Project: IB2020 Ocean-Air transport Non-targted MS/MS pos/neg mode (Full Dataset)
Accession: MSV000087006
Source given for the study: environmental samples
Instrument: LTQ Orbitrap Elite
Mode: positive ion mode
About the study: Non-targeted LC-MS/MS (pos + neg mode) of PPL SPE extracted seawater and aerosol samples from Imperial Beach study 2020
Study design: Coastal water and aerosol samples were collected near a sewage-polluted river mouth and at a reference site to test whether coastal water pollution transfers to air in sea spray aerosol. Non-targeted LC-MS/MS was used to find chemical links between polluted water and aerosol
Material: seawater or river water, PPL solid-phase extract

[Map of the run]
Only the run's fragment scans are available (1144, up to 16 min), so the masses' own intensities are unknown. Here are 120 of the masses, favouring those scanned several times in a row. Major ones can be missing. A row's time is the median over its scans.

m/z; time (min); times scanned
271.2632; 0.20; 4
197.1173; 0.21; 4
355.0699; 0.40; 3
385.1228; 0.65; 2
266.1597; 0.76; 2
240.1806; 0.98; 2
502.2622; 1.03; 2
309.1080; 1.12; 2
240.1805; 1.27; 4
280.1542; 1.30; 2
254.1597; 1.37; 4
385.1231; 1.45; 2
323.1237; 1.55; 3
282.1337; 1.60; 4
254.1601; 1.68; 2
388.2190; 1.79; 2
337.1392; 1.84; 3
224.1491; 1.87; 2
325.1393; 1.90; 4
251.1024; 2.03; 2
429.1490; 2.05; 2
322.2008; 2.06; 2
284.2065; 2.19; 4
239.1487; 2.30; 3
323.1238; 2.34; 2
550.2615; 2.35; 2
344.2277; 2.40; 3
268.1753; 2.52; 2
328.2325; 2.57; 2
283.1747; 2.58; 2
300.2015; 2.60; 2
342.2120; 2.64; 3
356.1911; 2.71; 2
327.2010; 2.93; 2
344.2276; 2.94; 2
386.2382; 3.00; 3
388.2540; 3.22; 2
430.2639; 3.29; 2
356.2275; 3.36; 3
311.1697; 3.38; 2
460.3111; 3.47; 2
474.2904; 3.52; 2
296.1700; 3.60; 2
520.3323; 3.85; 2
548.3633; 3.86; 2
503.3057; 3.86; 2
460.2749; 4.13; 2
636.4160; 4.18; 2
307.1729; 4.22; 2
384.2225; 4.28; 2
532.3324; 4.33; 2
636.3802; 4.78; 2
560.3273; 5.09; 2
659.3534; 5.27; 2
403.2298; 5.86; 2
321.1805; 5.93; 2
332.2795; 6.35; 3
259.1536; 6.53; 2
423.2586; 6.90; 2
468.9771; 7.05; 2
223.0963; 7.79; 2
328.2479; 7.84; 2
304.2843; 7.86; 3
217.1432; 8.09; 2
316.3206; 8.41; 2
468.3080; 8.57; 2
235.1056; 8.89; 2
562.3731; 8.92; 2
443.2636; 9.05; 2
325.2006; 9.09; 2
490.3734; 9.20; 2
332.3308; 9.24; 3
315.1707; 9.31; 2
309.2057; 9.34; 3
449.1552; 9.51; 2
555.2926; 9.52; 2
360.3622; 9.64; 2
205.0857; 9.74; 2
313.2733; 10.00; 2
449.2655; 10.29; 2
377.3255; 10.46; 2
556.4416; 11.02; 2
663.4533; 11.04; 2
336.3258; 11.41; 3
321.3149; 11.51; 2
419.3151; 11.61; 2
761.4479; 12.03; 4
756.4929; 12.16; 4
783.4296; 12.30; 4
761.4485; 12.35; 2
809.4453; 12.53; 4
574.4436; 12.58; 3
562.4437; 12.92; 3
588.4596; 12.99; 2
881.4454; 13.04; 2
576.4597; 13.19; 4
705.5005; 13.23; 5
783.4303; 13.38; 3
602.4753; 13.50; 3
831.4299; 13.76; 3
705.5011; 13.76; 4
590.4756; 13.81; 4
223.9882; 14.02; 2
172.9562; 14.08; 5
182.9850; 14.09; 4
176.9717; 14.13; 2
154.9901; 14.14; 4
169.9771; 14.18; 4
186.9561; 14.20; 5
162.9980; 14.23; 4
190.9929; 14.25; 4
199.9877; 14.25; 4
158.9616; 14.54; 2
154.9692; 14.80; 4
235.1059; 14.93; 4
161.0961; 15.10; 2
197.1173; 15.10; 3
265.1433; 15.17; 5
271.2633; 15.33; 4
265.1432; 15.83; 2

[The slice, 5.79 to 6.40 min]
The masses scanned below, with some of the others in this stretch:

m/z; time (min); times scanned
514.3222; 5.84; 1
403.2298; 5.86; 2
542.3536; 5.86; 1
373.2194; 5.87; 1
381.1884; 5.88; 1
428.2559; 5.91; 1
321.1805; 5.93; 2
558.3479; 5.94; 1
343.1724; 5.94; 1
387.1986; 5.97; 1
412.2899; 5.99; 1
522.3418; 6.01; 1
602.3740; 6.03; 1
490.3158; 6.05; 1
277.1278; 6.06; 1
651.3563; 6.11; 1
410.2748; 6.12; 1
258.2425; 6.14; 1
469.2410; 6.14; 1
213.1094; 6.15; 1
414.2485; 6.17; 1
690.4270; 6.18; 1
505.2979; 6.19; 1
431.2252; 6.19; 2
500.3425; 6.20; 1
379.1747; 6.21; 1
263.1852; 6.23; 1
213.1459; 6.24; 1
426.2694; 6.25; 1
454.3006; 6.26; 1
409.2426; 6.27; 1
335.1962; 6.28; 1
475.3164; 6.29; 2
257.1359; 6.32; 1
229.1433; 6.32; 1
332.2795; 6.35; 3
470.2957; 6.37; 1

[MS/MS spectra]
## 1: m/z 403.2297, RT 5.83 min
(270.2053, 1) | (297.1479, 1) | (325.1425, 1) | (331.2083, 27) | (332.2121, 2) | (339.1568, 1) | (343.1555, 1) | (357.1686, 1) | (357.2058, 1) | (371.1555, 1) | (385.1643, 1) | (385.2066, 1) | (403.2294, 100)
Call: The ion is C18H36NaO8+. A better scan would help confirm this.
Peaks: m/z 331.2083 C15H32NaO6+ loss of C3H4O2; m/z 403.2294 precursor

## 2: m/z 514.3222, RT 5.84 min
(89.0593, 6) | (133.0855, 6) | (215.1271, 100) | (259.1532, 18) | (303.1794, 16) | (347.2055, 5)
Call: Likely formula C23H44O11 ([M+NH4]+, ion C23H48NO11+).
Peaks: m/z 89.0593 C4H9O2+; m/z 133.0855 C6H13O3+; m/z 215.1271 C11H19O4+; m/z 259.1532 C13H23O5+
Possible structures for C23H44O11 [M+NH4]+ (probability): O=C(O)CCCCCCCC(=O)OCCOCCOCCOCCOCCOCCOCCO (in silico): 0.15; O=C(CCCCCCCC(=O)OCCOCCOCCOCCO)OCCOCCOCCO (in silico): 0.07; other: 0.78

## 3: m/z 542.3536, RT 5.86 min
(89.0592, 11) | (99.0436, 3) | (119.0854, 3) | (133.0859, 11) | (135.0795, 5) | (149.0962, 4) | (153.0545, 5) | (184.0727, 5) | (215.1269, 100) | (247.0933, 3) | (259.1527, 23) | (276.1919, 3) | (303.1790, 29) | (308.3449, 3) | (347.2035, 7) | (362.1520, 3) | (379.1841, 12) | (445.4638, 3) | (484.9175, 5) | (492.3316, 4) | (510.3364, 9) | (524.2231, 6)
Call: Likely formula C25H48O11 ([M+NH4]+, ion C25H52NO11+).
Peaks: m/z 89.0592 C4H9O2+; m/z 133.0859 C6H13O3+; m/z 135.0795 C9H11O+; m/z 149.0962 C10H13O+; m/z 153.0545 C8H9O3+; m/z 215.1269 C11H19O4+; m/z 259.1527 C13H23O5+

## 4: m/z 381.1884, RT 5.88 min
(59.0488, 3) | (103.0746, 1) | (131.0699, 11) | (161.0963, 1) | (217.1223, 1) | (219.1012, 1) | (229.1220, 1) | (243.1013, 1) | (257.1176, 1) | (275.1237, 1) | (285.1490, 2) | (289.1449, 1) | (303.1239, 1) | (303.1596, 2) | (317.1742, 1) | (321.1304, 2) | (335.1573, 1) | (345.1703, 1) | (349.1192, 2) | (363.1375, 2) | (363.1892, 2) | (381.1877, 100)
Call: Likely formula C18H30O7 ([M+Na]+, ion C18H30NaO7+). A better scan would help confirm this.
Peaks: m/z 59.0488 C3H7O+; m/z 103.0746 C5H11O2+; m/z 131.0699 C6H11O3+; m/z 229.1220 C15H17O2+; m/z 243.1013 C15H15O3+; m/z 275.1237 C14H20NaO4+; m/z 381.1877 precursor

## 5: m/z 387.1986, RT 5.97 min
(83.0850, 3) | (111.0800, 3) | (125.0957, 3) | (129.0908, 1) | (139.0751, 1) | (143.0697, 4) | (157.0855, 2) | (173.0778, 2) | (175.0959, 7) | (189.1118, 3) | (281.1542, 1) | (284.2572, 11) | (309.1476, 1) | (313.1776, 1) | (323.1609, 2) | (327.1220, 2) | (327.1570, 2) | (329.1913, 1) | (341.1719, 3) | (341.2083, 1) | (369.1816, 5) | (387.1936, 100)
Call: Low-mass fragments fit 157.0855 C8H13O3+, 143.0697 C7H11O3+, 139.0751 C8H11O2+, 129.0908 C7H13O2+, 125.0957 C8H13O+, 111.0800 C7H11O+, 83.0850 C6H11+.

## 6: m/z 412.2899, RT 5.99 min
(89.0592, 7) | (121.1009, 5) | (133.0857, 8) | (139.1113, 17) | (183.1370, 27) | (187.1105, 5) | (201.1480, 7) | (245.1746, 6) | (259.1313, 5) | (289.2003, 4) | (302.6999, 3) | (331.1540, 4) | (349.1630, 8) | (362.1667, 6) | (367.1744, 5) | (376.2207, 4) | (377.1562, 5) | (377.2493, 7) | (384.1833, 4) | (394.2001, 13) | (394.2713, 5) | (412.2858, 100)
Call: Low-mass fragments fit 139.1113 C9H15O+, 133.0857 C6H13O3+, 121.1009 C9H13+, 89.0592 C4H9O2+.

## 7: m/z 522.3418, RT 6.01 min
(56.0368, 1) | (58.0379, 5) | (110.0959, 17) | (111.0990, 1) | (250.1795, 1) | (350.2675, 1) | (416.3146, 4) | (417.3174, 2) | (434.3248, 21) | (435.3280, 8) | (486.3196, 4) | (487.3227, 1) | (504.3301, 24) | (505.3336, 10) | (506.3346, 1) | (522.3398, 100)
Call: Best ion formula, uncertain: C29H48NO7+.
Peaks: m/z 110.0959 C7H12N+; m/z 416.3146 C26H42NO3+; m/z 434.3248 C26H44NO4+ loss of C3H4O3; m/z 486.3196 C29H44NO5+ loss of 2 H2O; m/z 504.3301 C29H46NO6+ loss of H2O; m/z 522.3398 precursor

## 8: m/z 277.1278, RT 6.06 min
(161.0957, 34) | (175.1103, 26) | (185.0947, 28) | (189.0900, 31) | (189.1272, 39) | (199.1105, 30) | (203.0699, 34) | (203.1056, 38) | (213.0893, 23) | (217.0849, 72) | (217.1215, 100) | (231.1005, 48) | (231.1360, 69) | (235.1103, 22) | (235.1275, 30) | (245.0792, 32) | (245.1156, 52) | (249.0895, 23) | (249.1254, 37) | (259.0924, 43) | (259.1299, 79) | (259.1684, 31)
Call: Best ion formula, uncertain: C12H21O7+. A better scan would help confirm this.

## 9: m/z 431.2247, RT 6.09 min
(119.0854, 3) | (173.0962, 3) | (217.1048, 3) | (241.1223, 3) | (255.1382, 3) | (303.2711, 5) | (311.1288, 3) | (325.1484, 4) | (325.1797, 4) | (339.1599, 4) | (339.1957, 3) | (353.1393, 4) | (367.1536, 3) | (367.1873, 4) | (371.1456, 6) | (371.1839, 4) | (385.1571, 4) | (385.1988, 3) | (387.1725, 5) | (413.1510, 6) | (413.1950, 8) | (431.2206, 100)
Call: Best ion formula, uncertain: C17H31N6O7+. This spectrum alone may not be enough to confirm it.

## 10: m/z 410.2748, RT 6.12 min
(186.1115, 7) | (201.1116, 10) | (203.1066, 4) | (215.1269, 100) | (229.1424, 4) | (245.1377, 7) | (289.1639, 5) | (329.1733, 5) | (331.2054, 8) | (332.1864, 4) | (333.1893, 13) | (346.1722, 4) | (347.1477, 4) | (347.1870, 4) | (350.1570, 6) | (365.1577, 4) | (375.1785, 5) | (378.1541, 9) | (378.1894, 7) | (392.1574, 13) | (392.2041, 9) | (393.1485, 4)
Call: Formula candidates: C19H40NO8+ 0.12.

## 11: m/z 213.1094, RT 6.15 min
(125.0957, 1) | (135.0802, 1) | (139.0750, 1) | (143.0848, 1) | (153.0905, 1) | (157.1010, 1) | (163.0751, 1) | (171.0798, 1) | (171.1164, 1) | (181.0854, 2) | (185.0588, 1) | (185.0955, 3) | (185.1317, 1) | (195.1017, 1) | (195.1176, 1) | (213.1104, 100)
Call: Low-mass fragments fit 139.0750 C8H11O2+.

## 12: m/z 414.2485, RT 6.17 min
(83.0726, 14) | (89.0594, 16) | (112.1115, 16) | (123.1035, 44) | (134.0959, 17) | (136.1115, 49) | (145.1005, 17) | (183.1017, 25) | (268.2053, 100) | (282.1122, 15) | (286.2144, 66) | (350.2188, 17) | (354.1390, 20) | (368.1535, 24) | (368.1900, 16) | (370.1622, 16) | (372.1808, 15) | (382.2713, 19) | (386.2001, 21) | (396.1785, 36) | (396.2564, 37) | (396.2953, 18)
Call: Best ion formula, uncertain: C21H36NO7+. A better scan would help confirm this.

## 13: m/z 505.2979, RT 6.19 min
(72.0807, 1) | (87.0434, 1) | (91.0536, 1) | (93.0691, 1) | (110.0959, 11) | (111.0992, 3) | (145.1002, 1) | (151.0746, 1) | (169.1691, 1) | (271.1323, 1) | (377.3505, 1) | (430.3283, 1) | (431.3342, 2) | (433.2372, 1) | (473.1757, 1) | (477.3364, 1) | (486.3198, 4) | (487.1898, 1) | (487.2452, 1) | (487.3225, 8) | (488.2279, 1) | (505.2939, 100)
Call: The ion is C23H46NaO10+. Another ion of the same compound would help confirm this.

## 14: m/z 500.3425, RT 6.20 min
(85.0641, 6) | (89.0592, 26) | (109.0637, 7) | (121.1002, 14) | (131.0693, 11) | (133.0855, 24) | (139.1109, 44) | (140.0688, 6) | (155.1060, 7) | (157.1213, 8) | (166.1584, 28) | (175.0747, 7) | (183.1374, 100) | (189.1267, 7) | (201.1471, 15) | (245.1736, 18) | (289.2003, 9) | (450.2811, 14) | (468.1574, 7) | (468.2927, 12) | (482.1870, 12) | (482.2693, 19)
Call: The ion is C23H50NO10+. A better scan would help confirm this.
Peaks: m/z 85.0641 C5H9O+; m/z 89.0592 C4H9O2+; m/z 109.0637 C7H9O+; m/z 121.1002 C9H13+; m/z 131.0693 C6H11O3+; m/z 133.0855 C6H13O3+; m/z 139.1109 C9H15O+; m/z 155.1060 C9H15O2+; m/z 157.1213 C9H17O2+; m/z 166.1584 C11H20N+; m/z 175.0747 C11H11O2+; m/z 183.1374 C11H19O2+; m/z 189.1267 C13H17O+; m/z 201.1471 C11H21O3+; m/z 245.1736 C13H25O4+

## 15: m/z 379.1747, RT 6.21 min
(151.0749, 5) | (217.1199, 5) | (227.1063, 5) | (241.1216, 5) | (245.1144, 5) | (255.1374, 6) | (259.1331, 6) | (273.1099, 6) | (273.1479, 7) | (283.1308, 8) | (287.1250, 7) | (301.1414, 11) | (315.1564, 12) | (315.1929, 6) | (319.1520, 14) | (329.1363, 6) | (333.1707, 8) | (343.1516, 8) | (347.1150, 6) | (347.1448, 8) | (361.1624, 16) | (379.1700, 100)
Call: Mass differences fit H2O to 361.1624, 2 H2O to 343.1516, C2H4O2 to 319.1520, CH2O2 + H2O to 315.1564. Low-mass fragments fit 151.0749 C9H11O2+.

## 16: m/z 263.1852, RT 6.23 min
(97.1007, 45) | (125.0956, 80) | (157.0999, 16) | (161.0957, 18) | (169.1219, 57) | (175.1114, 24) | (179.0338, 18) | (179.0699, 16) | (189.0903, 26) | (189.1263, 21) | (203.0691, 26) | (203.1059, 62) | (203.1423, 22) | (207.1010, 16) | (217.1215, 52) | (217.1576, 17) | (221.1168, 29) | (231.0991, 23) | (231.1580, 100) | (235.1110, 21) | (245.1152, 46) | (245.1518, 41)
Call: Likely formula C13H26O5 ([M+H]+, ion C13H27O5+).

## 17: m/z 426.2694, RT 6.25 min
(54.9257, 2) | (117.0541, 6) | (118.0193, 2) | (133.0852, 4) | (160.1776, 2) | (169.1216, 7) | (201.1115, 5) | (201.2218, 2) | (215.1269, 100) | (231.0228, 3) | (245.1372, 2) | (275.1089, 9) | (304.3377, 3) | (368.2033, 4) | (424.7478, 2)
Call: Formula candidates: C19H40NO9+ 0.62. If right, neutral C19H36O9, [M+NH4]+. Assuming C19H40NO9+: fragments: 215.1269 C11H19O4+, 201.1115 C10H17O4+, 169.1216 C10H17O2+, 117.0541 C5H9O3+.

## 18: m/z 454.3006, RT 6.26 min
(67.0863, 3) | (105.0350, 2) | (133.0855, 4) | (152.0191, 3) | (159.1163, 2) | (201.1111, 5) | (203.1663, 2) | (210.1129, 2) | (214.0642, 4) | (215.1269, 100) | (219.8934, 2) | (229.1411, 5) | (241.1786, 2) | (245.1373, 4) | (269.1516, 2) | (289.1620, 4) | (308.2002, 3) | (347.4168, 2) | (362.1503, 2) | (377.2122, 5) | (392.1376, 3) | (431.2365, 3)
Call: Formula candidates: C21H44NO9+ 0.64. If right, neutral C21H40O9, [M+NH4]+. Assuming C21H44NO9+: peaks explained: 245.1373 C12H21O5+, 215.1269 C11H19O4+, 201.1111 C10H17O4+, 133.0855 C6H13O3+.

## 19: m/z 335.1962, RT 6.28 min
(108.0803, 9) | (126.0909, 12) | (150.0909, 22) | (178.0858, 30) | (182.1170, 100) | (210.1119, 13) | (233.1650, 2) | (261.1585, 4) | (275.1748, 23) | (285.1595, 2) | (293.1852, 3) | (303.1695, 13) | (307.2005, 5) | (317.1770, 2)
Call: Likely formula C18H26N2O4 ([M+H]+, ion C18H27N2O4+).
Peaks: m/z 108.0803 C7H10N+; m/z 126.0909 C7H12NO+; m/z 150.0909 C9H12NO+; m/z 178.0858 C10H12NO2+; m/z 182.1170 C10H16NO2+; m/z 210.1119 C11H16NO3+; m/z 275.1748 C16H23N2O2+ loss of C2H4O2; m/z 303.1695 C17H23N2O3+ loss of CH4O; m/z 307.2005 C17H27N2O3+ loss of CO

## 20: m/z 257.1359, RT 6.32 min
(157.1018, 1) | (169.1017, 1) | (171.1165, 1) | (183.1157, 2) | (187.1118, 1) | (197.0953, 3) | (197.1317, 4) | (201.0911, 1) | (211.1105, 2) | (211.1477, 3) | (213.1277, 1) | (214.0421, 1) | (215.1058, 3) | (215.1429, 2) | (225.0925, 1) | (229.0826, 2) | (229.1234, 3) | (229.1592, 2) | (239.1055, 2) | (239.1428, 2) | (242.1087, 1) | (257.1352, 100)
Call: The ion is C11H22NaO5+. Another ion of the same compound would help confirm this.

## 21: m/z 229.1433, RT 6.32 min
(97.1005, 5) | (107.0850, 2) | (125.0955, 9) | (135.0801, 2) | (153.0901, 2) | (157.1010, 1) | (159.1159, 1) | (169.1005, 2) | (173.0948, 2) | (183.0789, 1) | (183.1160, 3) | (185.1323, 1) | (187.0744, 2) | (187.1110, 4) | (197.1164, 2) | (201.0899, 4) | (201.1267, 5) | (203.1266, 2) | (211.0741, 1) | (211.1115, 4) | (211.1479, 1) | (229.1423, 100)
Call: Best ion formula, uncertain: C12H21O4+.

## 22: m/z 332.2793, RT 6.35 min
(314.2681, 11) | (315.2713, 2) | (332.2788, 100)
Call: Best ion formula, uncertain: C18H38NO4+. A better scan would help confirm this.
Peaks: m/z 314.2681 C18H36NO3+ loss of H2O; m/z 332.2788 precursor
Possible structures for C18H37NO4 [M+H]+ (probability): 1-dodecyl-2-(hydroxymethyl)piperidine-3,4,5-triol, CCCCCCCCCCCCN1CC(O)C(O)C(O)C1CO: 0.21; other: 0.79

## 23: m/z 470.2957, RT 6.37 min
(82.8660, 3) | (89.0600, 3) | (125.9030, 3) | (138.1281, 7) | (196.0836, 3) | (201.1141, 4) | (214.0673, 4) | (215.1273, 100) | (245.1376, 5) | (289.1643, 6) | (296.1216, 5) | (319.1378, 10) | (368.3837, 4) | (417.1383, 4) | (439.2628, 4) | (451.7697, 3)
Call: Likely formula C21H40O10 ([M+NH4]+, ion C21H44NO10+). A better scan would help confirm this.
Peaks: m/z 215.1273 C11H19O4+; m/z 245.1376 C12H21O5+
Possible structures for C21H40O10 [M+NH4]+ (probability): O=C(O)CCCCCCCC(=O)OCCOCCOCCOCCOCCOCCO (in silico): 0.19; other: 0.81

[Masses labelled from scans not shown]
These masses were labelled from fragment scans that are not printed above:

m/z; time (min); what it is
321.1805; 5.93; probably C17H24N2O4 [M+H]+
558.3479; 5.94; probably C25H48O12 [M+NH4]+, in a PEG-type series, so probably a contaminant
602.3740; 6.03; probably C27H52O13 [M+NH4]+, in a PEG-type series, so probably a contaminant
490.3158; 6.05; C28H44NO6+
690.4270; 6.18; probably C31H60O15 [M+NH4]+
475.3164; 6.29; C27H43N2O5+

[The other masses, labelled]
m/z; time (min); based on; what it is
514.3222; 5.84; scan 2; probably C23H44O11 [M+NH4]+, in a PEG-type series, so probably a contaminant
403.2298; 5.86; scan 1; probably C18H36NaO8+
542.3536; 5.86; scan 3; probably C25H48O11 [M+NH4]+
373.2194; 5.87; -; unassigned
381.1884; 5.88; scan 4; probably C18H30O7 [M+Na]+
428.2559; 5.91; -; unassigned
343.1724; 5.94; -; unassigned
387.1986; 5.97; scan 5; unassigned
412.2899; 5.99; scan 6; unassigned
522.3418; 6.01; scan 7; tentatively C29H48NO7+
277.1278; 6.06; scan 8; tentatively C12H21O7+
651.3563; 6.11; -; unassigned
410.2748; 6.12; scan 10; unassigned
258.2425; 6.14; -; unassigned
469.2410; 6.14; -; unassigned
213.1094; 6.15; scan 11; unassigned
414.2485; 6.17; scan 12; tentatively C21H36NO7+
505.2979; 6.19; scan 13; probably C23H46NaO10+
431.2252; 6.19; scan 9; tentatively C17H31N6O7+
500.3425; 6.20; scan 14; probably C23H50NO10+
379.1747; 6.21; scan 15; unassigned
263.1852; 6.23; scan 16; probably C13H26O5 [M+H]+
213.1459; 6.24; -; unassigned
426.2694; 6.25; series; likely a PEG-type polymer or detergent, in a series with steps of C2H4O
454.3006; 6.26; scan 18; unassigned
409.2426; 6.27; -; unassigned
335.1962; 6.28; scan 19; probably C18H26N2O4 [M+H]+
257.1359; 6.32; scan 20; probably C11H22NaO5+
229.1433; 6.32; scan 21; tentatively C12H21O4+
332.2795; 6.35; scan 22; tentatively C18H38NO4+
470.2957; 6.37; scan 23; probably C21H40O10 [M+NH4]+, in a PEG-type series, so probably a contaminant